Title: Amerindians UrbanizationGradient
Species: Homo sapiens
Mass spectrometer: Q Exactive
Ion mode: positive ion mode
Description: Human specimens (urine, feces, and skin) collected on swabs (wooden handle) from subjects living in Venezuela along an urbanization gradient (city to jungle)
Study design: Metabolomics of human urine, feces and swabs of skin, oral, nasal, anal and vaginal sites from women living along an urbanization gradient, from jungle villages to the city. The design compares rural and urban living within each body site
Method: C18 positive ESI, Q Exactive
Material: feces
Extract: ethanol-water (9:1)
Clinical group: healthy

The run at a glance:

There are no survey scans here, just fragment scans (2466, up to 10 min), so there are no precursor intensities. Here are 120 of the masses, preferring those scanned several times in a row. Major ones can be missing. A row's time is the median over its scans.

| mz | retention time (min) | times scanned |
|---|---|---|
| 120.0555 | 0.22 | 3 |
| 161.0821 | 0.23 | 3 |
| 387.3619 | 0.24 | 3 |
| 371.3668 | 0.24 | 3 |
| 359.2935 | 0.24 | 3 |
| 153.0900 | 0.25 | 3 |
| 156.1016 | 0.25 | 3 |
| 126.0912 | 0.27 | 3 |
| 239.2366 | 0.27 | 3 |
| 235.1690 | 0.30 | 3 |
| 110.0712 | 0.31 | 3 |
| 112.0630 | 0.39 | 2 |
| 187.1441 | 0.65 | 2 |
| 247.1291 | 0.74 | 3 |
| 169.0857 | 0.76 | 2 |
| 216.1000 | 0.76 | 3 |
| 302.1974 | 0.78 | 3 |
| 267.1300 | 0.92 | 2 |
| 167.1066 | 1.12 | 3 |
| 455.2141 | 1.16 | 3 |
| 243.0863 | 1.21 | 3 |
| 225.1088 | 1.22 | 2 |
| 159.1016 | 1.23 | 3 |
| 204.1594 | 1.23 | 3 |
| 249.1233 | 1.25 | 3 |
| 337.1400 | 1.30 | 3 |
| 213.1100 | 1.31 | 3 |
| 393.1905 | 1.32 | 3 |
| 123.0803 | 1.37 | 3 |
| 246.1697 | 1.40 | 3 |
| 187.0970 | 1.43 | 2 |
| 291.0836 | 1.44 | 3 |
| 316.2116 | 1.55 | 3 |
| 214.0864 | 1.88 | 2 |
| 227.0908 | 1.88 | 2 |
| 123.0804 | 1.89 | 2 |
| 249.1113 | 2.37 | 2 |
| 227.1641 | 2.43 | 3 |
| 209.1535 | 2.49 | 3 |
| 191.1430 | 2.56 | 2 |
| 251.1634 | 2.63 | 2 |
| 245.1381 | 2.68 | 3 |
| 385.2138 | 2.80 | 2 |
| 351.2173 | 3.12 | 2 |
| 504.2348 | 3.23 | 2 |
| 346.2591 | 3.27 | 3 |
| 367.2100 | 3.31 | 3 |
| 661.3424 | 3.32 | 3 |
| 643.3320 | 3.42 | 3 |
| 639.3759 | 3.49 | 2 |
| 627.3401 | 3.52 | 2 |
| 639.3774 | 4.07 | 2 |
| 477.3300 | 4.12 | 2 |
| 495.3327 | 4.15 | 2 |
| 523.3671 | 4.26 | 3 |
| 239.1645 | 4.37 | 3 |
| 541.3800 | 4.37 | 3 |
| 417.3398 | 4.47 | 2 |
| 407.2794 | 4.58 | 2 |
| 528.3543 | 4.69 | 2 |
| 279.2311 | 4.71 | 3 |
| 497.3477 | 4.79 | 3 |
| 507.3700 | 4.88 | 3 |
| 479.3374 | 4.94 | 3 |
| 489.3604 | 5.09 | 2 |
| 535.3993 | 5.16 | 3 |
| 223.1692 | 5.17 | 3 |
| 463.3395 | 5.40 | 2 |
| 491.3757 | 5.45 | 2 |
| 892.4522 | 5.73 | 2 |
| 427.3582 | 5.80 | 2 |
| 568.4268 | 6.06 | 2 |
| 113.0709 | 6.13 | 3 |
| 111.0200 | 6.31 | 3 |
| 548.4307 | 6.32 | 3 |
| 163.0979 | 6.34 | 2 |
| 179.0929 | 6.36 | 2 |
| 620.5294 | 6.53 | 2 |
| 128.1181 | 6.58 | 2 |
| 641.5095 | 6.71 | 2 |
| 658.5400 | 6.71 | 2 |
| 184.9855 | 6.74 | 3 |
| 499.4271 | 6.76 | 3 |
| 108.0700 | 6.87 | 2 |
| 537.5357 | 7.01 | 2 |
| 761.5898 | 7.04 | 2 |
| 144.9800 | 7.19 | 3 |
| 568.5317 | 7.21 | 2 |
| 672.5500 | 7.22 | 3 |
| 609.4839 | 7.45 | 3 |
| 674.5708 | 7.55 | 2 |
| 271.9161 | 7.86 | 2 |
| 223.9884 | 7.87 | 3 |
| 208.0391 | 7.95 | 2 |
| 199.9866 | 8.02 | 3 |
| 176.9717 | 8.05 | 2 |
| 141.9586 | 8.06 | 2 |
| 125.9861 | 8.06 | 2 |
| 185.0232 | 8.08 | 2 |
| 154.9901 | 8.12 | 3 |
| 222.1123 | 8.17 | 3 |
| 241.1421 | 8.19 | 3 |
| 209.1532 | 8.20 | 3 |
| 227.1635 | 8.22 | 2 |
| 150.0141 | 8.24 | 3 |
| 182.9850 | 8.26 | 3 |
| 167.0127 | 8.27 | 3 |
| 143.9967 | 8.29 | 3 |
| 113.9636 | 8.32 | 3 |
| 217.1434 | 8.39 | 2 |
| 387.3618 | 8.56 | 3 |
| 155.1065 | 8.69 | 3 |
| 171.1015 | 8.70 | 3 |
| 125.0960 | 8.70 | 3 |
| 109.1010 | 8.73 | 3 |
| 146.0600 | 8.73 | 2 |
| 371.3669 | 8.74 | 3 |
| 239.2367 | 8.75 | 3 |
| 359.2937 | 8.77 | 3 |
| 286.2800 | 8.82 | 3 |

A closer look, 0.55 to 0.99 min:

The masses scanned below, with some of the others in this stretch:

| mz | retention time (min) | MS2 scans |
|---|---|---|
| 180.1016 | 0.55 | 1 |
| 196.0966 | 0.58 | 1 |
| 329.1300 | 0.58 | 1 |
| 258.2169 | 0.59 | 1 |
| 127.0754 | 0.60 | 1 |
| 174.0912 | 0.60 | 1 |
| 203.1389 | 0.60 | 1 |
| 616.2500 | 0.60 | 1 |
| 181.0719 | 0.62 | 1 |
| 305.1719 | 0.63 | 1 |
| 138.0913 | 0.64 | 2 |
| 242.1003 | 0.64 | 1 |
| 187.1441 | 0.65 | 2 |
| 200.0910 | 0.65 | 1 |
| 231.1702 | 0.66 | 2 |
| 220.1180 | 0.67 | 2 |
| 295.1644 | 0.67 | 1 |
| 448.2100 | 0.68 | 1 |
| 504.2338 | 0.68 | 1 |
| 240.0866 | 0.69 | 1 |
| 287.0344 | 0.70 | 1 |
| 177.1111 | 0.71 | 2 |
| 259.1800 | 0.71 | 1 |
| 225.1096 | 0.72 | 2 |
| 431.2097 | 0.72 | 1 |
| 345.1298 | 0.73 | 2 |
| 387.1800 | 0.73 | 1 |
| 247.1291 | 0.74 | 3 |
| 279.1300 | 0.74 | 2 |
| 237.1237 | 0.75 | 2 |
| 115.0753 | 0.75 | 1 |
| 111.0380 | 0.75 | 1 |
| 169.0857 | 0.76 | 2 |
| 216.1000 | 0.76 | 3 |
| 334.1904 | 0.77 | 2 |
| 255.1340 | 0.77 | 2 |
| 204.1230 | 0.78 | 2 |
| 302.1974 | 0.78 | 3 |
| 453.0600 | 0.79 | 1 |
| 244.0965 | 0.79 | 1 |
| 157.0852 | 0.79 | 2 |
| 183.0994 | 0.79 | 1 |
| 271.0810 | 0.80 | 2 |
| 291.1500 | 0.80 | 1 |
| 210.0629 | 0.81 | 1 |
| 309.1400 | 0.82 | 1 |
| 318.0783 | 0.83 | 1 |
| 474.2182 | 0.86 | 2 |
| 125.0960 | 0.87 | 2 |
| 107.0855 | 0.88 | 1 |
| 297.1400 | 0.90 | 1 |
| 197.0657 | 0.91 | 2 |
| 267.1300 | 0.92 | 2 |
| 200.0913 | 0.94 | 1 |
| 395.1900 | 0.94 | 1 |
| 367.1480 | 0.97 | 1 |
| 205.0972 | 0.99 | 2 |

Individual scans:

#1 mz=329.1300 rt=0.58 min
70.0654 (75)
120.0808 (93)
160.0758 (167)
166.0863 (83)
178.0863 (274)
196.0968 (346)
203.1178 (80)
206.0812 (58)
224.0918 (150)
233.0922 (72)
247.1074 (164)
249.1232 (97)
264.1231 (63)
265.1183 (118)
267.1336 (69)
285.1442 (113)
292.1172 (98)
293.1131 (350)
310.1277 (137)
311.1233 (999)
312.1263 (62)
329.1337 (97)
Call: Fragments with one fitting formula: 120.0808 C8H10N+, 70.0654 C4H8N+. No formula scored well. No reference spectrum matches.

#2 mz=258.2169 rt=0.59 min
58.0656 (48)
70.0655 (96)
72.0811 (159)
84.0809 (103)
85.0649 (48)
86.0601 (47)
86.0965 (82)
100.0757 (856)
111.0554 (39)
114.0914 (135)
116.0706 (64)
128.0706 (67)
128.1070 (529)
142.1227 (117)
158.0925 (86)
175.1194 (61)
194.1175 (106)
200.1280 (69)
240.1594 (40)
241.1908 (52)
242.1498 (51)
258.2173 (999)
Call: Ion C13H28N3O2+, likely [M+H]+ of C13H27N3O2; structure open.
Possible structures for C13H27N3O2 [M+H]+ (probability): CCCC(=O)NCCCCNCCCNC(C)=O (in silico) (0.12) | CCCC(=O)NCCCNCCCCNC(C)=O (in silico) (0.07) | other (0.81)
Peaks: m/z 58.0656 C3H8N+ | m/z 70.0655 C4H8N+ | m/z 72.0811 C4H10N+ | m/z 84.0809 C5H10N+ | m/z 85.0649 C5H9O+ | m/z 86.0601 C4H8NO+ | m/z 86.0965 C5H12N+ | m/z 100.0757 C5H10NO+ | m/z 111.0554 C5H7N2O+ | m/z 114.0914 C6H12NO+ | m/z 116.0706 C5H10NO2+ | m/z 128.0706 C6H10NO2+ | m/z 128.1070 C7H14NO+ | m/z 142.1227 C8H16NO+ | m/z 158.0925 C6H12N3O2+ | m/z 241.1908 C13H25N2O2+ | m/z 258.2173 precursor

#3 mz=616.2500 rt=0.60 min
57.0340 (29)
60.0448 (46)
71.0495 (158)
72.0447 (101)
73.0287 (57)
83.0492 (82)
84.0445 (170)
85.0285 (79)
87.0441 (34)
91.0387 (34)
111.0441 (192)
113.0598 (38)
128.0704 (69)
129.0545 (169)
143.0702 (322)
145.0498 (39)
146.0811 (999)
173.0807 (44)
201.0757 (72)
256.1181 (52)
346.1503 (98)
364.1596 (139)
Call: Fragments with one fitting formula: 146.0811 C6H12NO3+, 85.0285 C4H5O2+, 84.0445 C4H6NO+, 73.0287 C3H5O2+, 72.0447 C3H6NO+, 71.0495 C4H7O+. Commonly read as 84.0445 (glutamate or glutamine fragment), though other structures fit. No formula scored well. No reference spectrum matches.

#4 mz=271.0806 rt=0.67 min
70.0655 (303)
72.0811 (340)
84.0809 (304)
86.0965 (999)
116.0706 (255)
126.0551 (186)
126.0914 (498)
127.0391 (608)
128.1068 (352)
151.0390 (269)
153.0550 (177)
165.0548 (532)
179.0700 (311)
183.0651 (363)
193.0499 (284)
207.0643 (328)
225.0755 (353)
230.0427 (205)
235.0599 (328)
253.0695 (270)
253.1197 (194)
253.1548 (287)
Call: Losses from the precursor: H2O to 253.0695, 2 H2O to 235.0599, CH2O2 to 225.0755, CH2O2 + H2O to 207.0643. Fragments with one fitting formula: 153.0550 C8H9O3+, 116.0706 C5H10NO2+, 84.0809 C5H10N+, 70.0655 C4H8N+. Commonly read as 84.0809 (lysine or pipecolate immonium), 70.0655 (proline immonium), though other structures fit. No formula scored well. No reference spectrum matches.

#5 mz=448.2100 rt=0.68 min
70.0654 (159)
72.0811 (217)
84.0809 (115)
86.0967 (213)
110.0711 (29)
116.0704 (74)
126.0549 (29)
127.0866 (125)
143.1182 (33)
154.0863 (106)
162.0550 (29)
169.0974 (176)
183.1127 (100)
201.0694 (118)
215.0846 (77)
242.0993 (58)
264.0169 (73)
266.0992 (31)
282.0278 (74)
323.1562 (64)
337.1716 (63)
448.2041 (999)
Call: Fragments with one fitting formula: 143.1182 C7H15N2O+, 116.0704 C5H10NO2+, 86.0967 C5H12N+, 84.0809 C5H10N+, 72.0811 C4H10N+, 70.0654 C4H8N+. Commonly read as 86.0967 (leucine or isoleucine immonium), 84.0809 (lysine or pipecolate immonium), 70.0654 (proline immonium), though other structures fit. Tentative formulas, best first: C19H34N3O7S+ 0.13. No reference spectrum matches.

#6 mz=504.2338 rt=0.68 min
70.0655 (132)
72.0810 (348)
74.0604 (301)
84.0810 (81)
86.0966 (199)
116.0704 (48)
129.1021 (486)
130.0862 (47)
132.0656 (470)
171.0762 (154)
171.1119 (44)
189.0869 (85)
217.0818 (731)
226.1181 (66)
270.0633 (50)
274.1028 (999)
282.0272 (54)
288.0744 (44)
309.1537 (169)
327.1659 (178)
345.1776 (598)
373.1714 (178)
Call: Fragments with one fitting formula: 171.0762 C7H11N2O3+, 132.0656 C5H10NO3+, 86.0966 C5H12N+, 84.0810 C5H10N+, 74.0604 C3H8NO+, 72.0810 C4H10N+, 70.0655 C4H8N+. Commonly read as 86.0966 (leucine or isoleucine immonium), though other structures fit. No formula scored well. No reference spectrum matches.

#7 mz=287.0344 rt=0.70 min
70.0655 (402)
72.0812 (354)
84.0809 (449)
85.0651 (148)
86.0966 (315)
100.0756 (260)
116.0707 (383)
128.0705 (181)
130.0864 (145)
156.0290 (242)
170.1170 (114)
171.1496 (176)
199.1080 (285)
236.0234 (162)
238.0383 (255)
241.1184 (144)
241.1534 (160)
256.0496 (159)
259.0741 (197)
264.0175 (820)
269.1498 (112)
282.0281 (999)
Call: Fragments with one fitting formula: 86.0966 C5H12N+, 85.0651 C5H9O+, 84.0809 C5H10N+, 72.0812 C4H10N+, 70.0655 C4H8N+. Commonly read as 86.0966 (leucine or isoleucine immonium), 84.0809 (lysine or pipecolate immonium), 70.0655 (proline immonium), though other structures fit. No formula scored well. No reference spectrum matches.

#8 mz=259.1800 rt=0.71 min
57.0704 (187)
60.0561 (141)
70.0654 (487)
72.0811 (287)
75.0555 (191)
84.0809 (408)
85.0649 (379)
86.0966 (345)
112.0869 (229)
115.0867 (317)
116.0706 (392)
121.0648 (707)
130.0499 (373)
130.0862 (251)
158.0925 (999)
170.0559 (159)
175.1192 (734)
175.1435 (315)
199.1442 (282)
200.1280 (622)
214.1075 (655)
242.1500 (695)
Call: Fragments with one fitting formula: 115.0867 C5H11N2O+, 86.0966 C5H12N+, 84.0809 C5H10N+, 75.0555 C2H7N2O+, 72.0811 C4H10N+, 70.0654 C4H8N+, 57.0704 C4H9+. Commonly read as 86.0966 (leucine or isoleucine immonium), 84.0809 (lysine or pipecolate immonium), 70.0654 (proline immonium), though other structures fit. No formula scored well. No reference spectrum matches.

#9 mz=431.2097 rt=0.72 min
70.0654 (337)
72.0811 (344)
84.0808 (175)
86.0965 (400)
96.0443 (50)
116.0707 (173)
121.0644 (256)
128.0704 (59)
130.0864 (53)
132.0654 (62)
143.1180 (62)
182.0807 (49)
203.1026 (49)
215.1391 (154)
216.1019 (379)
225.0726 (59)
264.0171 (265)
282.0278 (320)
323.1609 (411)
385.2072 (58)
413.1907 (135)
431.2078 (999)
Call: Fragments with one fitting formula: 132.0654 C5H10NO3+, 116.0707 C5H10NO2+, 86.0965 C5H12N+, 84.0808 C5H10N+, 72.0811 C4H10N+, 70.0654 C4H8N+. Commonly read as 86.0965 (leucine or isoleucine immonium), 84.0808 (lysine or pipecolate immonium), 70.0654 (proline immonium), though other structures fit. No formula scored well. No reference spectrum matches.

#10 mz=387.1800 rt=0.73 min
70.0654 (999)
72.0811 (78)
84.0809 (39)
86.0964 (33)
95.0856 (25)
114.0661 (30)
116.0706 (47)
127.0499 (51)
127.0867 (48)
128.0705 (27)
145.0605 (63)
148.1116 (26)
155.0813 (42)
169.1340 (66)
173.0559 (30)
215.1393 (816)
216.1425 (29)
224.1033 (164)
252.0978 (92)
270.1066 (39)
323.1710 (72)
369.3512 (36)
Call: Fragments with one fitting formula: 169.1340 C9H17N2O+, 145.0605 C5H9N2O3+, 127.0499 C5H7N2O2+, 72.0811 C4H10N+, 70.0654 C4H8N+. Commonly read as 70.0654 (proline immonium), though other structures fit. No formula scored well. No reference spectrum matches.

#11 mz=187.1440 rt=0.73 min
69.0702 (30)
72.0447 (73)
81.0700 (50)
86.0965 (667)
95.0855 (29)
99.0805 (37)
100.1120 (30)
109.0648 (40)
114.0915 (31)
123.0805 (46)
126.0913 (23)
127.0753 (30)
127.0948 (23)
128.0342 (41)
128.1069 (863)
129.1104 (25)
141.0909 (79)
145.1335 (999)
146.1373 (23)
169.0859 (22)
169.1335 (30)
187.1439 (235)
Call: Putatively N-(5-acetamidopentyl)acetamide (C9H18N2O2, [M+H]+): CC(=O)NCCCCCNC(C)=O.
Peaks: m/z 69.0702 C5H9+ | m/z 72.0447 C3H6NO+ | m/z 86.0965 C5H12N+ | m/z 114.0915 C6H12NO+ (piece *CCCCNC(C)=O) | m/z 126.0913 C7H12NO+ | m/z 128.1069 C7H14NO+ (piece *CCCCCNC(C)=O) | m/z 145.1335 C7H17N2O+ | m/z 169.1335 C9H17N2O+ | m/z 187.1439 precursor

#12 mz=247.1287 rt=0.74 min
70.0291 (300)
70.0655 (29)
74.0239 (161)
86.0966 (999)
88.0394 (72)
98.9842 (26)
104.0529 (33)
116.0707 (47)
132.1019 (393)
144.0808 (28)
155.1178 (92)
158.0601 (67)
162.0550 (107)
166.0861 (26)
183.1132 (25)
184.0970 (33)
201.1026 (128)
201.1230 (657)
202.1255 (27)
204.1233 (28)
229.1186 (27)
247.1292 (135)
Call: Ion C10H19N2O5+, likely [M+H]+ of C10H18N2O5; structure open.
Possible structures for C10H18N2O5 [M+H]+ (probability): beta-Aspartylleucine, CC(C)CC(NC(=O)CC(N)C(=O)O)C(=O)O (0.43) | Asp-Ile, CCC(C)C(NC(=O)C(N)CC(=O)O)C(=O)O (0.03) | other (0.54)
Peaks: m/z 70.0291 C3H4NO+ | m/z 74.0239 C2H4NO2+ | m/z 86.0966 C5H12N+ | m/z 88.0394 C3H6NO2+ | m/z 116.0707 C5H10NO2+ | m/z 132.1019 C6H14NO2+ | m/z 155.1178 C8H15N2O+ | m/z 158.0601 C10H8NO+ | m/z 162.0550 C9H8NO2+ | m/z 201.1230 C9H17N2O3+ | m/z 247.1292 precursor

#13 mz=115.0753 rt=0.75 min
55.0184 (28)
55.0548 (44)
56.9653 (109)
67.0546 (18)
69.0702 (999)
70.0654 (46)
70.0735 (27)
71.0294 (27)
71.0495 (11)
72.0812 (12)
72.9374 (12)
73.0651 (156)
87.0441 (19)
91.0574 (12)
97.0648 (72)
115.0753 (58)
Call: Ion C6H11O2+, likely [M+H]+ of C6H10O2; structure open.
Possible structures for C6H10O2 [M+H]+ (probability): Caprolactone, O=C1CCCCCO1 (0.27) | 5-Hexanolide, CC1CCCC(=O)O1 (0.05) | Gamma-Caprolactone, CCC1CCC(=O)O1 (0.04) | other (0.64)
Peaks: m/z 55.0548 C4H7+ | m/z 69.0702 C5H9+ | m/z 73.0651 C4H9O+ | m/z 97.0648 C6H9O+ | m/z 115.0753 precursor

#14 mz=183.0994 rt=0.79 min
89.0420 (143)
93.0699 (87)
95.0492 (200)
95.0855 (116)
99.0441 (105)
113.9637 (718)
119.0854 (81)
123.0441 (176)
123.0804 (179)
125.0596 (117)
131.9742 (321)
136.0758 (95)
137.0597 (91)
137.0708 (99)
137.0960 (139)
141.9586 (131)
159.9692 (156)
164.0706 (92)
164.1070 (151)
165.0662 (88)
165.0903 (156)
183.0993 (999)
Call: Best ion formula, uncertain: C6H11N6O+. This scan alone may not settle the call.

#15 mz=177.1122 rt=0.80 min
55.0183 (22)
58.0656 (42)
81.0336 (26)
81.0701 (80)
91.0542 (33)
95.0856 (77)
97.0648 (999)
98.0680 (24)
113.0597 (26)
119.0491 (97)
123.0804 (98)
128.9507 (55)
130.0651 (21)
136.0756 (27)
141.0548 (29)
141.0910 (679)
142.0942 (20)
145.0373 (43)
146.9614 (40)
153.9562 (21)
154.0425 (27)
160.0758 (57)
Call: Ion C8H17O4+, likely [M+H]+ of C8H16O4; structure open.
Possible structures for C8H16O4 [M+H]+ (probability): CC(O)C1(O)CCC(O)OC1C (in silico) (0.18) | 2,3-Dihydropyrenophorolic acid, CC(O)CCC(O)CCC(=O)O (0.04) | other (0.78)
Peaks: m/z 81.0701 C6H9+ | m/z 95.0856 C7H11+ | m/z 97.0648 C6H9O+ | m/z 123.0804 C8H11O+ | m/z 141.0910 C8H13O2+

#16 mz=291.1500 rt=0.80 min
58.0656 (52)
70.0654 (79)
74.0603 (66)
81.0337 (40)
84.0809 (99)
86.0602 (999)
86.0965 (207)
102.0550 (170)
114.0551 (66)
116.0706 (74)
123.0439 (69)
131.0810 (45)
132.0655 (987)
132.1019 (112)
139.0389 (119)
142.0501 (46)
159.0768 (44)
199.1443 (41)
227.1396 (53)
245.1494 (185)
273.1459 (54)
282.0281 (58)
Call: Fragments with one fitting formula: 132.0655 C5H10NO3+, 116.0706 C5H10NO2+, 114.0551 C5H8NO2+, 102.0550 C4H8NO2+, 86.0965 C5H12N+, 86.0602 C4H8NO+, 84.0809 C5H10N+, 74.0603 C3H8NO+, 70.0654 C4H8N+, 58.0656 C3H8N+. Commonly read as 86.0965 (leucine or isoleucine immonium), though other structures fit. No formula scored well. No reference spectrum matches.

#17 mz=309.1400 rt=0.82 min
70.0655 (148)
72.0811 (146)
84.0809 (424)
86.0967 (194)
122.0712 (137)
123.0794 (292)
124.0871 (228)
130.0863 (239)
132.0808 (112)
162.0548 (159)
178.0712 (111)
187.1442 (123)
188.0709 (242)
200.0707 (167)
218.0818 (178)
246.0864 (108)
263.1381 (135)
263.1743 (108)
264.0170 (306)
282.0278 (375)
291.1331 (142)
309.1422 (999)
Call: Fragments with one fitting formula: 132.0808 C9H10N+, 86.0967 C5H12N+, 84.0809 C5H10N+, 72.0811 C4H10N+, 70.0655 C4H8N+. Commonly read as 86.0967 (leucine or isoleucine immonium), 84.0809 (lysine or pipecolate immonium), 70.0655 (proline immonium), though other structures fit. No formula scored well. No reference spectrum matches.

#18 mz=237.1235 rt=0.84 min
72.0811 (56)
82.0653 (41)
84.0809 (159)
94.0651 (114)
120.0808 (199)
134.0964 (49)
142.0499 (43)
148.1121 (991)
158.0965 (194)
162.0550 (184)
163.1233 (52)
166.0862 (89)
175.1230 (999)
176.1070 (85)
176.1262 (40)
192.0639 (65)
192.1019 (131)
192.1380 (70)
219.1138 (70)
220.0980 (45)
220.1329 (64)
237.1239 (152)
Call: Ion formula C12H17N2O3+; adduct and structure open.
Possible structures for C12H18N2O4 [M+H-H2O]+ (probability): pyrraline, NC(CCCCn1c(C=O)ccc1CO)C(=O)O (0.25) | other (0.75)
Peaks: m/z 72.0811 C4H10N+ | m/z 82.0653 C5H8N+ | m/z 84.0809 C5H10N+ | m/z 94.0651 C6H8N+ | m/z 120.0808 C8H10N+ | m/z 134.0964 C9H12N+ | m/z 142.0499 C6H8NO3+ | m/z 148.1121 C10H14N+ | m/z 158.0965 C11H12N+ | m/z 162.0550 C9H8NO2+ | m/z 163.1233 C10H15N2+ | m/z 166.0862 C9H12NO2+ | m/z 175.1230 C11H15N2+ | m/z 176.1070 C11H14NO+ | m/z 192.1019 C11H14NO2+ | m/z 219.1138 C12H15N2O2+ | m/z 220.0980 C12H14NO3+ | m/z 237.1239 precursor

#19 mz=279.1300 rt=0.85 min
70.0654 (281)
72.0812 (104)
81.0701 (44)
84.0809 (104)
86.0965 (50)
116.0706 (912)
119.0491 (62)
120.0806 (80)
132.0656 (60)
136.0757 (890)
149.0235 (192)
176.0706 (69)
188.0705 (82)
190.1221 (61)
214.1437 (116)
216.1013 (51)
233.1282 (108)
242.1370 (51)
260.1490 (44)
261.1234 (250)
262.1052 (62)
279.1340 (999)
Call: Fragments with one fitting formula: 132.0656 C5H10NO3+, 120.0806 C8H10N+, 116.0706 C5H10NO2+, 86.0965 C5H12N+, 84.0809 C5H10N+, 72.0812 C4H10N+, 70.0654 C4H8N+. Commonly read as 70.0654 (proline immonium), though other structures fit. Tentative formulas, best first: C9H19N4O6+ 0.32. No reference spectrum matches.

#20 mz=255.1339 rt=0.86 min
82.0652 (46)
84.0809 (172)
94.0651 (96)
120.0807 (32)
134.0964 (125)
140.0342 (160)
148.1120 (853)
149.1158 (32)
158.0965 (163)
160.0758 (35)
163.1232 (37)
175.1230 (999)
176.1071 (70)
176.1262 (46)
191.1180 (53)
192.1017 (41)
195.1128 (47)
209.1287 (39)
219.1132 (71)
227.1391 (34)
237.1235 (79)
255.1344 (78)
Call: [M+H]+ of C12H18N2O4; best candidate, uncertain: pyrraline, NC(CCCCn1c(C=O)ccc1CO)C(=O)O.
Possible structures for C12H18N2O4 [M+H]+ (probability): pyrraline, NC(CCCCn1c(C=O)ccc1CO)C(=O)O (0.69) | NC(CCCCc1cc(CO)[nH]c1C=O)C(=O)O (0.04) | other (0.27)
Peaks: m/z 82.0652 C5H8N+ | m/z 84.0809 C5H10N+ | m/z 94.0651 C6H8N+ | m/z 134.0964 C9H12N+ | m/z 140.0342 C6H6NO3+ | m/z 148.1120 C10H14N+ | m/z 158.0965 C11H12N+ | m/z 175.1230 C11H15N2+ | m/z 176.1071 C11H14NO+ | m/z 191.1180 C11H15N2O+ | m/z 192.1017 C11H14NO2+ | m/z 195.1128 C10H15N2O2+ | m/z 219.1132 C12H15N2O2+ | m/z 237.1235 C12H17N2O3+ | m/z 255.1344 precursor

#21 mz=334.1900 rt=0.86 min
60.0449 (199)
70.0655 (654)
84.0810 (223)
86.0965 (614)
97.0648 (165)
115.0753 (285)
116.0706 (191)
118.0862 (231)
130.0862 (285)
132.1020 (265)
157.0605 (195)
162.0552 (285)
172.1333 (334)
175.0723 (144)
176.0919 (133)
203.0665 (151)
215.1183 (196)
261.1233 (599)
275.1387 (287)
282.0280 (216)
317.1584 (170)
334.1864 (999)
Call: Fragments with one fitting formula: 157.0605 C6H9N2O3+, 118.0862 C5H12NO2+, 116.0706 C5H10NO2+, 86.0965 C5H12N+, 84.0810 C5H10N+, 70.0655 C4H8N+, 60.0449 C2H6NO+. Commonly read as 86.0965 (leucine or isoleucine immonium), 84.0810 (lysine or pipecolate immonium), 70.0655 (proline immonium), though other structures fit. No formula scored well. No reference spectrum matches.

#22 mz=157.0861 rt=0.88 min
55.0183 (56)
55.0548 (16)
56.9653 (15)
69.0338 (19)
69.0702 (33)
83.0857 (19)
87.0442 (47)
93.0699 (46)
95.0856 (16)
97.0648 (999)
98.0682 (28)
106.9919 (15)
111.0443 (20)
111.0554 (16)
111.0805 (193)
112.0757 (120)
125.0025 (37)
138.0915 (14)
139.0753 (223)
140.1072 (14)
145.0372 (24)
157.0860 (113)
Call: Ion formula C8H13O3+; adduct and structure open.
Peaks: m/z 55.0183 C3H3O+ | m/z 87.0442 C4H7O2+ | m/z 93.0699 C7H9+ | m/z 97.0648 C6H9O+ | m/z 111.0805 C7H11O+ | m/z 139.0753 C8H11O2+ | m/z 157.0860 precursor

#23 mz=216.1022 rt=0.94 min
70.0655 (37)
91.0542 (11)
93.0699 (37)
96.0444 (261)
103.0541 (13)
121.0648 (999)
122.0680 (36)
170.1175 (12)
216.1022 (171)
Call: Ion C13H14NO2+, likely [M+H]+ of C13H13NO2; structure open.
Peaks: m/z 96.0444 C5H6NO+ | m/z 121.0648 C8H9O+ | m/z 216.1022 precursor

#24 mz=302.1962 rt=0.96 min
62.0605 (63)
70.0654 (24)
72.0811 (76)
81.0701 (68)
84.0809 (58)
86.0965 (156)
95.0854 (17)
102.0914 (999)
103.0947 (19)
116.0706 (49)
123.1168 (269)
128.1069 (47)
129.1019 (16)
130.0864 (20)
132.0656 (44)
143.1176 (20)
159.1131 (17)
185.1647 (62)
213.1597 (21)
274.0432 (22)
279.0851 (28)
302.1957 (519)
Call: Ion C15H28NO5+, likely [M+H]+ of C15H27NO5; structure open.
Possible structures for C15H27NO5 [M+H]+ (probability): CC1(C)CC(OC(=O)CCC(=O)O)CC(C)(C)N1CCO (0.18) | CCON1C(C)(C)CC(OC(=O)CCC(=O)O)CC1(C)C (0.05) | other (0.77)
Peaks: m/z 62.0605 C2H8NO+ | m/z 72.0811 C4H10N+ | m/z 81.0701 C6H9+ | m/z 84.0809 C5H10N+ | m/z 86.0965 C5H12N+ | m/z 102.0914 C5H12NO+ | m/z 116.0706 C5H10NO2+ | m/z 123.1168 C9H15+ | m/z 128.1069 C7H14NO+ | m/z 132.0656 C5H10NO3+ | m/z 302.1957 precursor

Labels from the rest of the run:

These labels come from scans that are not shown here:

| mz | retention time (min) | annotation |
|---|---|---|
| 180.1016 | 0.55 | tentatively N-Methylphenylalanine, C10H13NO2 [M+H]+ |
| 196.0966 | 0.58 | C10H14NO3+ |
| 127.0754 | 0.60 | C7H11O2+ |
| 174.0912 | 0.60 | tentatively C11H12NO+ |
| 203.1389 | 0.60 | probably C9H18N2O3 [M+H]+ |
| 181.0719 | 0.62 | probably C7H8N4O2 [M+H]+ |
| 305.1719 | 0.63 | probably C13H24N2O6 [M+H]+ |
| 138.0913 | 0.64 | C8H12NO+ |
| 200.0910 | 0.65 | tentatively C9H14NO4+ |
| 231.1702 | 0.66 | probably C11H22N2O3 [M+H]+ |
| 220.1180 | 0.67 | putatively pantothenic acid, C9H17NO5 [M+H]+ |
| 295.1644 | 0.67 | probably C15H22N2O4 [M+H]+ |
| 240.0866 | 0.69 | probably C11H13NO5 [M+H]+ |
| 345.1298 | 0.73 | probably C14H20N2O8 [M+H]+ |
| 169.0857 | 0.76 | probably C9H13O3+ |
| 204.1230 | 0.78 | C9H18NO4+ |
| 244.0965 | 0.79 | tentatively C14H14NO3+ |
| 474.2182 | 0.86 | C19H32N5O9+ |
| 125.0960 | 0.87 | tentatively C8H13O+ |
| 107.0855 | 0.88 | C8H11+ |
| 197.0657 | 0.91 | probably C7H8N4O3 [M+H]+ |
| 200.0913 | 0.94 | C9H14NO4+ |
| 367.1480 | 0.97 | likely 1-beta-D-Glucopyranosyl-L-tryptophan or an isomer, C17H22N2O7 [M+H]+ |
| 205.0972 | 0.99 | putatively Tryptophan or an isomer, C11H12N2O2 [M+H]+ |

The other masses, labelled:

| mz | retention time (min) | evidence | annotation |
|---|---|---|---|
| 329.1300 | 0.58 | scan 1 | unassigned |
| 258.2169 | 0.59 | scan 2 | probably C13H27N3O2 [M+H]+ |
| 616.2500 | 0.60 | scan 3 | unassigned |
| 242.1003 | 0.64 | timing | probably [M+Na]+ of the molecule that gives 220.1180 (putatively pantothenic acid) |
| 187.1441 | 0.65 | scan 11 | putatively N-(5-acetamidopentyl)acetamide, C9H18N2O2 [M+H]+ |
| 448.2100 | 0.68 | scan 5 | unassigned |
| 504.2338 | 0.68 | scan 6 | unassigned |
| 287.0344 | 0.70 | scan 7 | unassigned |
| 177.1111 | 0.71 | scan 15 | probably C8H16O4 [M+H]+ |
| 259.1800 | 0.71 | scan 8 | unassigned |
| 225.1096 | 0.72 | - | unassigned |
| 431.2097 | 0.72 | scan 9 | unassigned |
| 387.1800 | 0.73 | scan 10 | unassigned |
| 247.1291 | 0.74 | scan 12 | probably C10H18N2O5 [M+H]+ |
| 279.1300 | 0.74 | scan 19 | unassigned |
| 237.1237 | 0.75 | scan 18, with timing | probably [M+H-H2O]+ of the molecule that gives 255.1340 (tentatively pyrraline) |
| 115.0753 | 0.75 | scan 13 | probably C6H10O2 [M+H]+ |
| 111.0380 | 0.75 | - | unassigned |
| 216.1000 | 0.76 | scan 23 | probably C13H13NO2 [M+H]+ |
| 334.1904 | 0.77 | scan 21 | unassigned |
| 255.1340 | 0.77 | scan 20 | tentatively pyrraline, C12H18N2O4 [M+H]+ |
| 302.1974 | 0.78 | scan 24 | probably C15H27NO5 [M+H]+ |
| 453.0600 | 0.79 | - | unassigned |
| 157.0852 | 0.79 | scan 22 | C8H13O3+ |
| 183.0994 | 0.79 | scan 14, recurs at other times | tentatively C6H11N6O+ (perhaps background, or a peak's tail) |
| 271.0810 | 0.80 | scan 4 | unassigned |
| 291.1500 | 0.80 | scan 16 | unassigned |
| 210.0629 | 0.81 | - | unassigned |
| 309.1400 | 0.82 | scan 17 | unassigned |
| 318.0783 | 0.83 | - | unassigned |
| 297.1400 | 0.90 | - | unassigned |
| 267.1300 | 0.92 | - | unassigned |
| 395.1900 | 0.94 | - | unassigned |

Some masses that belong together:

- At 0.67 min, 2 masses probably come from one molecule, putatively pantothenic acid (C9H17NO5): 220.1180 [M+H]+ and 242.1003 [M+Na]+.
- At 0.77 min, 2 masses probably come from one molecule, tentatively pyrraline (C12H18N2O4): 255.1340 [M+H]+ and 237.1237 [M+H-H2O]+.